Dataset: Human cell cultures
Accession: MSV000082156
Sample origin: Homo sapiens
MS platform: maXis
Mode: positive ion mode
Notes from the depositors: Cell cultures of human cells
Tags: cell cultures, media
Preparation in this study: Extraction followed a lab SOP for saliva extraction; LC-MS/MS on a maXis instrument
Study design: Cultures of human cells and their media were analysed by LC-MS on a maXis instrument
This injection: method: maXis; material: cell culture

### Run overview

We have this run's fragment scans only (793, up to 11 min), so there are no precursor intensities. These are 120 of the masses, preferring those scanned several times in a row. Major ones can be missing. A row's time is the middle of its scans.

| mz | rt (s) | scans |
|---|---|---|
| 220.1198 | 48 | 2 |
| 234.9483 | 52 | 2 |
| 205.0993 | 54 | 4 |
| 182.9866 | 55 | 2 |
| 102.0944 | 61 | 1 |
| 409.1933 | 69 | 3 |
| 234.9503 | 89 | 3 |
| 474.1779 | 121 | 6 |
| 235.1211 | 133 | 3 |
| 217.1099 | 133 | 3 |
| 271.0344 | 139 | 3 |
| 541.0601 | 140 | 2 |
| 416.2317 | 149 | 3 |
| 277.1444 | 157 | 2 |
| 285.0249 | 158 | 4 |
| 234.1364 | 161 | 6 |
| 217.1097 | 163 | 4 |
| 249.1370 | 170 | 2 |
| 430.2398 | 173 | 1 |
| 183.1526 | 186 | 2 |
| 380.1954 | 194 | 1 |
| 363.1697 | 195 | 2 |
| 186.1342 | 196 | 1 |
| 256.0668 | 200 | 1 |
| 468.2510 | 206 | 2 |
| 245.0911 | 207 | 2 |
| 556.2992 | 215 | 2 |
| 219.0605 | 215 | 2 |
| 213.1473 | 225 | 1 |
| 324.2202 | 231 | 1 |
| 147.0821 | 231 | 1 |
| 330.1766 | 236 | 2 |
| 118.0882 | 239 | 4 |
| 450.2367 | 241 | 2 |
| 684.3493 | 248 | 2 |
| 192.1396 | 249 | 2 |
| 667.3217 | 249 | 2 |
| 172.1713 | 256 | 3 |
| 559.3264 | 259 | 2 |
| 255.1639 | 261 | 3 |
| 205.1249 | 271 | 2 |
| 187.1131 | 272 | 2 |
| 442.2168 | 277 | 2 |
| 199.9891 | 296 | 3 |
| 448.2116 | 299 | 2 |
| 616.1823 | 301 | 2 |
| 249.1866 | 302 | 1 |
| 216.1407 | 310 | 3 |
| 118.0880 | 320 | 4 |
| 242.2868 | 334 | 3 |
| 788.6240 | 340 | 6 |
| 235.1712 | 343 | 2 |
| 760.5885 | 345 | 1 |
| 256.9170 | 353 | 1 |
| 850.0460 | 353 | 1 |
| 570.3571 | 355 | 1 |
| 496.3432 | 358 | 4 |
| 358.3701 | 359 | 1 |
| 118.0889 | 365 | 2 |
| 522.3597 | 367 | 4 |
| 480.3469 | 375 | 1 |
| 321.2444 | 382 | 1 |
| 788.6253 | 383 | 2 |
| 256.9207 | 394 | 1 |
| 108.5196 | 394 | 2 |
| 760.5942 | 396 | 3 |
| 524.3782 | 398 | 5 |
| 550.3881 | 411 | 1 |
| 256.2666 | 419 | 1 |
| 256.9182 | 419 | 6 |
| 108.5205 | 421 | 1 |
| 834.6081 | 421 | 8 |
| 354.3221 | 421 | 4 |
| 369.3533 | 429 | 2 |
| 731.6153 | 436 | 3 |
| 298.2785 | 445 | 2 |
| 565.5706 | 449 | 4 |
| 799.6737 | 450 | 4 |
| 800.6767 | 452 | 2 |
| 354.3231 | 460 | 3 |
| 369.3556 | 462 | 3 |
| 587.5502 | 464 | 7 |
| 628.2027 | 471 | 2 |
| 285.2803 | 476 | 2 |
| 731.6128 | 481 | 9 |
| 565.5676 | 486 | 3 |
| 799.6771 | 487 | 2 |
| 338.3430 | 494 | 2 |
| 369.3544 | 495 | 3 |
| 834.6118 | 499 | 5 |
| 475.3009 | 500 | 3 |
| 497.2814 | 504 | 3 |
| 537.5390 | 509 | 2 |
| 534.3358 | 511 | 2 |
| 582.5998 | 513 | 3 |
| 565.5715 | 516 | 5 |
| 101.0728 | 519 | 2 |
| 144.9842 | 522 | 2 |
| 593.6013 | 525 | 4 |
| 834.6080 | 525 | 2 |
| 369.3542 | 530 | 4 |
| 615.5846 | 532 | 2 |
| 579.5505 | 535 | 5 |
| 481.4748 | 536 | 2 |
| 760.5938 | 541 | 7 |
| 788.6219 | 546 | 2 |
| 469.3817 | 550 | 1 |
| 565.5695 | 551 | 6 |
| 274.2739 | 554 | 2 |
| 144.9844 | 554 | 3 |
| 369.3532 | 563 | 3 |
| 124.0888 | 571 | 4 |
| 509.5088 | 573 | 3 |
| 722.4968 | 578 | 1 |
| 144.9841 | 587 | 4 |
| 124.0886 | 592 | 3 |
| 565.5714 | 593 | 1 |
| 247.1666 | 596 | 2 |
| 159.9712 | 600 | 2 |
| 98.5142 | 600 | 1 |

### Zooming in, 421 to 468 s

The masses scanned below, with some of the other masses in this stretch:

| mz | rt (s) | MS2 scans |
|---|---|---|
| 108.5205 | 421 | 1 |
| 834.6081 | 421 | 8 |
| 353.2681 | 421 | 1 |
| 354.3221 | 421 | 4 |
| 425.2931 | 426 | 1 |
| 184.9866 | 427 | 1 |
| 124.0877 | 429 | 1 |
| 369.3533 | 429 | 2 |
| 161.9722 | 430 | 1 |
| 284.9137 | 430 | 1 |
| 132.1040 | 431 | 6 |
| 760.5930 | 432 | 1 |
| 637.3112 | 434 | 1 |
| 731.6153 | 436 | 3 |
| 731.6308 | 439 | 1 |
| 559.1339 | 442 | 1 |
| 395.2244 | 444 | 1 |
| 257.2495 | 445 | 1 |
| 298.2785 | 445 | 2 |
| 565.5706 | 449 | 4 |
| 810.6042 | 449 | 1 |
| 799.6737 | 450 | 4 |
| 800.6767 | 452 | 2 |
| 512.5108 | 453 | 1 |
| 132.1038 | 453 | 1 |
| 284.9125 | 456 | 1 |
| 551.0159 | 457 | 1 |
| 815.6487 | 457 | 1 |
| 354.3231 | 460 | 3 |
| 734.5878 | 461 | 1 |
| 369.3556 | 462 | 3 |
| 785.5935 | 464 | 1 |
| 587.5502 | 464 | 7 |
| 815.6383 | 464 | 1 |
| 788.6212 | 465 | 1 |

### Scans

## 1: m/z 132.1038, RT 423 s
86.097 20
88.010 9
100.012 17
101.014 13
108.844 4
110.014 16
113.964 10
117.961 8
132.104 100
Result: Losses from the precursor: CH2O2 to 86.097. By mass alone: 86.097 C5H12N+.

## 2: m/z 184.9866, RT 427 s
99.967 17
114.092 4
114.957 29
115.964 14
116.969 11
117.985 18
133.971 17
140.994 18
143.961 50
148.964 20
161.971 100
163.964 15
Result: Reads as inorganic or metal-containing ion. (p = 0.80)

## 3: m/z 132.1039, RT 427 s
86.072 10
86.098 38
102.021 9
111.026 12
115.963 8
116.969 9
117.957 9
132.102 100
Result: Likely formula C6H13NO2 ([M+H]+, ion C6H14NO2+). A better scan would help confirm this. (p = 0.79).
Annotated peaks:
- m/z 86.098 C5H12N+ (loss of CH2O2)
- m/z 132.102 C6H14NO2+ precursor

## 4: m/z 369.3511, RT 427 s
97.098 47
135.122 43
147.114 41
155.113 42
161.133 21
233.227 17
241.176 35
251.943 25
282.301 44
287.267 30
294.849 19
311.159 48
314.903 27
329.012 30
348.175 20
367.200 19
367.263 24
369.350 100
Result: Tentative composition C27H45+. This spectrum alone may not be enough to confirm it. Much of the strong signal is not assigned to this ion.

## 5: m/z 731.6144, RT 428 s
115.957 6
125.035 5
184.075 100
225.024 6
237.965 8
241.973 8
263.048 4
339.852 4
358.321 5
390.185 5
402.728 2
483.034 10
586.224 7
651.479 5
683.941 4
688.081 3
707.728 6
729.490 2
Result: Fragments are those of a sphingomyelin. Mass fits SM 36:1;O2, C41H83N2O6P, as [M+H]+.

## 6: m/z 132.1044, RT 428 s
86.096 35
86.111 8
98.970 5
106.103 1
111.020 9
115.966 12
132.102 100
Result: Likely formula C6H13NO2 ([M+H]+, ion C6H14NO2+). (p = 0.83).
Annotated peaks:
- m/z 86.096 C5H12N+ (loss of CH2O2)
- m/z 132.102 C6H14NO2+ precursor

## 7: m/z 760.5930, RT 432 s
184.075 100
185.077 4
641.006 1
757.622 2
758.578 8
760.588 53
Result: [M+H]+ of PC 34:1, C42H82NO8P (rule-based lipid annotation). Only the total of carbons and double bonds is known.

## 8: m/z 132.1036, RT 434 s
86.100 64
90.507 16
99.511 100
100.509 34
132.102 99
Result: Ion formula C6H14NO2+; adduct and structure open. A better scan would help confirm this.

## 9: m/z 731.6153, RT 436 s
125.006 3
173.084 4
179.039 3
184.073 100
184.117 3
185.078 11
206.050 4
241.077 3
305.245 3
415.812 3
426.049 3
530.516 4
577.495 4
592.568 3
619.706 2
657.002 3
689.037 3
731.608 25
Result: SM 36:1;O2, C41H83N2O6P, [M+H]+; sphingomyelin by its class-specific fragments.
Annotated peaks:
- m/z 184.073 C5H15NO4P+
- m/z 731.608 C41H84N2O6P+ precursor

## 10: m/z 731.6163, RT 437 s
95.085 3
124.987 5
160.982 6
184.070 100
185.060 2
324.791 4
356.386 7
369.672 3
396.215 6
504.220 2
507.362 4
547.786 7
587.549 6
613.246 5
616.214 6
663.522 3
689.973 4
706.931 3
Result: Tentative composition C41H84N2O6P+.

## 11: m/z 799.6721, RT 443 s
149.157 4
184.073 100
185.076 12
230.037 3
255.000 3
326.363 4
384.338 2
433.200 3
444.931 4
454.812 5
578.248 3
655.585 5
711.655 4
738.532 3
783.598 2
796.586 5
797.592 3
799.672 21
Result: SM 41:2;O2, C46H91N2O6P, [M+H]+; sphingomyelin by its class-specific fragments.
Annotated peaks:
- m/z 184.073 C5H15NO4P+
- m/z 799.672 C46H92N2O6P+ precursor

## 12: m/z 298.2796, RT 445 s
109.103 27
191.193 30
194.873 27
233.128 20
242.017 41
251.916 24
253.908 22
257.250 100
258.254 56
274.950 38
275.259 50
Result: Tentative composition C18H36NO2+. A better scan would help confirm this. Much of the strong signal is not assigned to this ion.

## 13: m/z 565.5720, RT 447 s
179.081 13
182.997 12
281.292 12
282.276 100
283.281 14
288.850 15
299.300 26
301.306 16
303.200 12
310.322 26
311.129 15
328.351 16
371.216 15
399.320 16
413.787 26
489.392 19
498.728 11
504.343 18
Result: Tentative composition C36H73N2O2+. A better scan would help confirm this. Much of the strong signal is not assigned to this ion.

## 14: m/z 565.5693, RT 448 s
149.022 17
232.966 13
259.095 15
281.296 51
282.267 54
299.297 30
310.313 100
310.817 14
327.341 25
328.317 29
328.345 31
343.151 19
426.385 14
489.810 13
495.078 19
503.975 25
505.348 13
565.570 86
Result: [M+H]+ of C36H72N2O2; a weak lead is N-[2-(hexadecanoylamino)ethyl]octadecanamide, CCCCCCCCCCCCCCCCCC(=O)NCCNC(=O)CCCCCCCCCCCCCCC or something close to it. A better scan would help confirm this. (p = 0.68).
Annotated peaks:
- m/z 281.296 C18H37N2+
- m/z 299.297 C19H39O2+
- m/z 310.313 C20H40NO+
- m/z 327.341 C20H43N2O+
- m/z 565.570 C36H73N2O2+ precursor

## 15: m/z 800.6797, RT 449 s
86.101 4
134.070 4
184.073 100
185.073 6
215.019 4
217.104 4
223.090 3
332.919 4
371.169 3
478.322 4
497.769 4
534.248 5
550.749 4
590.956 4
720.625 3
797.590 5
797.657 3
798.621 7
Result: Tentatively the lipid SM 41:2;O2 (C46H91N2O6P, [M+H]+). What was isolated is the M+1 isotope of that ion. (p = 0.68)

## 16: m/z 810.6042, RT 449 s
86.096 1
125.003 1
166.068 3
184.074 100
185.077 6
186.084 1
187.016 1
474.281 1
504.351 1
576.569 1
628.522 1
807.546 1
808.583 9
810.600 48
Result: phosphatidylcholine; PC 38:4; C46H84NO8P; [M+H]+.
Annotated peaks:
- m/z 184.074 C5H15NO4P+
- m/z 810.600 C46H85NO8P+ precursor

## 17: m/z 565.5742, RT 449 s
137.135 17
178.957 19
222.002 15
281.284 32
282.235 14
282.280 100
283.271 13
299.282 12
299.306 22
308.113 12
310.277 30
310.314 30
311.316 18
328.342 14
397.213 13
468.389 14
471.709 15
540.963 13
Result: [M+H]+ of C36H72N2O2; a weak lead is N-[2-(hexadecanoylamino)ethyl]octadecanamide, CCCCCCCCCCCCCCCCCC(=O)NCCNC(=O)CCCCCCCCCCCCCCC or something close to it. A better scan would help confirm this. (p = 0.63).
Annotated peaks:
- m/z 137.135 C10H17+
- m/z 281.284 C19H37O+
- m/z 282.280 C18H36NO+
- m/z 299.306 C18H39N2O+
- m/z 310.277 C19H36NO2+
- m/z 310.314 C20H40NO+

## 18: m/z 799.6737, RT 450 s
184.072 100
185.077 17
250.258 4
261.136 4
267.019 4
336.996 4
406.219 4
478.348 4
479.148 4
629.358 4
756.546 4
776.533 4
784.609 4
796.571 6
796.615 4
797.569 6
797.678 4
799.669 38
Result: Level 3: SM 41:2;O2 | C46H91N2O6P | [M+H]+.
Annotated peaks:
- m/z 184.072 C5H15NO4P+
- m/z 799.669 C46H92N2O6P+ precursor

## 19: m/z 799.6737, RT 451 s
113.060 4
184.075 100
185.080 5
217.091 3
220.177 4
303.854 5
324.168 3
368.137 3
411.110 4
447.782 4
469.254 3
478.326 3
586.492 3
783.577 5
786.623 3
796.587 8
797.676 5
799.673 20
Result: Level 3: SM 41:2;O2 | C46H91N2O6P | [M+H]+. Only the total of carbons and double bonds is known.
Annotated peaks:
- m/z 113.060 C6H9O2+
- m/z 799.673 C46H92N2O6P+ precursor

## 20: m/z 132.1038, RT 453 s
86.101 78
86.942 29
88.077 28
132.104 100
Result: Likely formula C6H13NO2 ([M+H]+, ion C6H14NO2+).

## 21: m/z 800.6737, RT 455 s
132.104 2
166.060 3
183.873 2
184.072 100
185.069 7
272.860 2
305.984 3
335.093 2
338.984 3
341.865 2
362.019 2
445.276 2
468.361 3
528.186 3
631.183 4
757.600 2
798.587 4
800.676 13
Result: Tentatively the lipid SM 41:2;O2 (C46H91N2O6P, [M+H]+). What was isolated is the M+1 isotope of that ion. (p = 0.57)

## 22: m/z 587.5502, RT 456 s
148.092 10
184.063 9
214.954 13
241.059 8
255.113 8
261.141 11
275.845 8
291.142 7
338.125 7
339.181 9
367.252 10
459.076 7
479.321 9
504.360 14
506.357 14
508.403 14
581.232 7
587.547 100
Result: Ion formula C36H72N2NaO2+; adduct and structure open. Another ion of the same compound would help confirm this.

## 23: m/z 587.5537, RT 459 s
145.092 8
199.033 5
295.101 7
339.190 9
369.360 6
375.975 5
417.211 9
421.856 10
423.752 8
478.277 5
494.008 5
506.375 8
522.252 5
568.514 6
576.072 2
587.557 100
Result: Ion formula C36H72N2NaO2+; adduct and structure open. Another ion of the same compound would help confirm this.

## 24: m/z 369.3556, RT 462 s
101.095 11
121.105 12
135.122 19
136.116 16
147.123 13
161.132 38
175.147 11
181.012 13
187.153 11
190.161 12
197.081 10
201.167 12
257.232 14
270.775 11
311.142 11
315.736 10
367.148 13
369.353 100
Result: Tentative composition C27H45+. A better scan would help confirm this. Much of the strong signal is not assigned to this ion.

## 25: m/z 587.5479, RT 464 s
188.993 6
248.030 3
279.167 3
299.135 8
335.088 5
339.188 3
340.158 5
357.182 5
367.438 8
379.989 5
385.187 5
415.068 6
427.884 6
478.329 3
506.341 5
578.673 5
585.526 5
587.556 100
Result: Tentative composition C36H72N2NaO2+. Another ion of the same compound would help confirm this.

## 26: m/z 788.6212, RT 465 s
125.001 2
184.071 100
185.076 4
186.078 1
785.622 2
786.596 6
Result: Ion formula C44H87NO8P+; adduct and structure open. A better scan would help confirm this.

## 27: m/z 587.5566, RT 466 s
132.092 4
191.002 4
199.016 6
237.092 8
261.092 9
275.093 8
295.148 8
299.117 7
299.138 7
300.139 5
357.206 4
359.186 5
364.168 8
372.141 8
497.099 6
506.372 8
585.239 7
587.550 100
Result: Tentative composition C36H72N2NaO2+. Another ion of the same compound would help confirm this.

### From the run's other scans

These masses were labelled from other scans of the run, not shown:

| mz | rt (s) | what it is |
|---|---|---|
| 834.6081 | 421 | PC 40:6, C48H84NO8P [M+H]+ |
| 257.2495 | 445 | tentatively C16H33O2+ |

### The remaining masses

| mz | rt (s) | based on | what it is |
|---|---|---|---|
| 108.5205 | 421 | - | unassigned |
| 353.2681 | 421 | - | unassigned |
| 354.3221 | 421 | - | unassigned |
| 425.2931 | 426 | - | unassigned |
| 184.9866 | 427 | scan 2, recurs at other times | probably an inorganic or metal-containing ion (perhaps background, or a peak's tail) |
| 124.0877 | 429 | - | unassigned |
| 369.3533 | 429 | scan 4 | tentatively C27H45+ (the spectrum may be mixed) |
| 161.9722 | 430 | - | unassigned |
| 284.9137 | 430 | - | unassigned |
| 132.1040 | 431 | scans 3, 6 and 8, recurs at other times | probably C6H13NO2 [M+H]+ (perhaps background, or a peak's tail) |
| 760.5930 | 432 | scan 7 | PC 34:1, C42H82NO8P [M+H]+ |
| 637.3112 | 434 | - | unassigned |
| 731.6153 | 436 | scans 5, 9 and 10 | SM 36:1;O2, C41H83N2O6P [M+H]+ |
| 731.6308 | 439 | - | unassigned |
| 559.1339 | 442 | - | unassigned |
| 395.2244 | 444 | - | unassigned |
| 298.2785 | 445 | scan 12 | tentatively C18H36NO2+ (the spectrum may be mixed) |
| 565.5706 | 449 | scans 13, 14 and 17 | tentatively N-[2-(hexadecanoylamino)ethyl]octadecanamide or an isomer, C36H72N2O2 [M+H]+, usually a lab contaminant |
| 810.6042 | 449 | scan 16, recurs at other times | PC 38:4, C46H84NO8P [M+H]+ (perhaps background, or a peak's tail) |
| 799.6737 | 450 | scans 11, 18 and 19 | SM 41:2;O2, C46H91N2O6P [M+H]+ |
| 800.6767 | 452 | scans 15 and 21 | perhaps an isotope peak of C46H92N2O6P+ |
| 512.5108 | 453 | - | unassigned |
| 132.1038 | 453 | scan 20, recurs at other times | probably C6H13NO2 [M+H]+ (perhaps background, or a peak's tail) |
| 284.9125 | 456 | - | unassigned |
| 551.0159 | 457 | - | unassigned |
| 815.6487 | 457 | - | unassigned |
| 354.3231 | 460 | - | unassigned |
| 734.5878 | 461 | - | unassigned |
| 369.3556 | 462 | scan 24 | tentatively C27H45+ (the spectrum may be mixed) |
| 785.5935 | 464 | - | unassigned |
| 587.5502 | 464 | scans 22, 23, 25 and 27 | probably C36H72N2NaO2+ |
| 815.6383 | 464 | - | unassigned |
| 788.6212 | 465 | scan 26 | probably C44H87NO8P+ |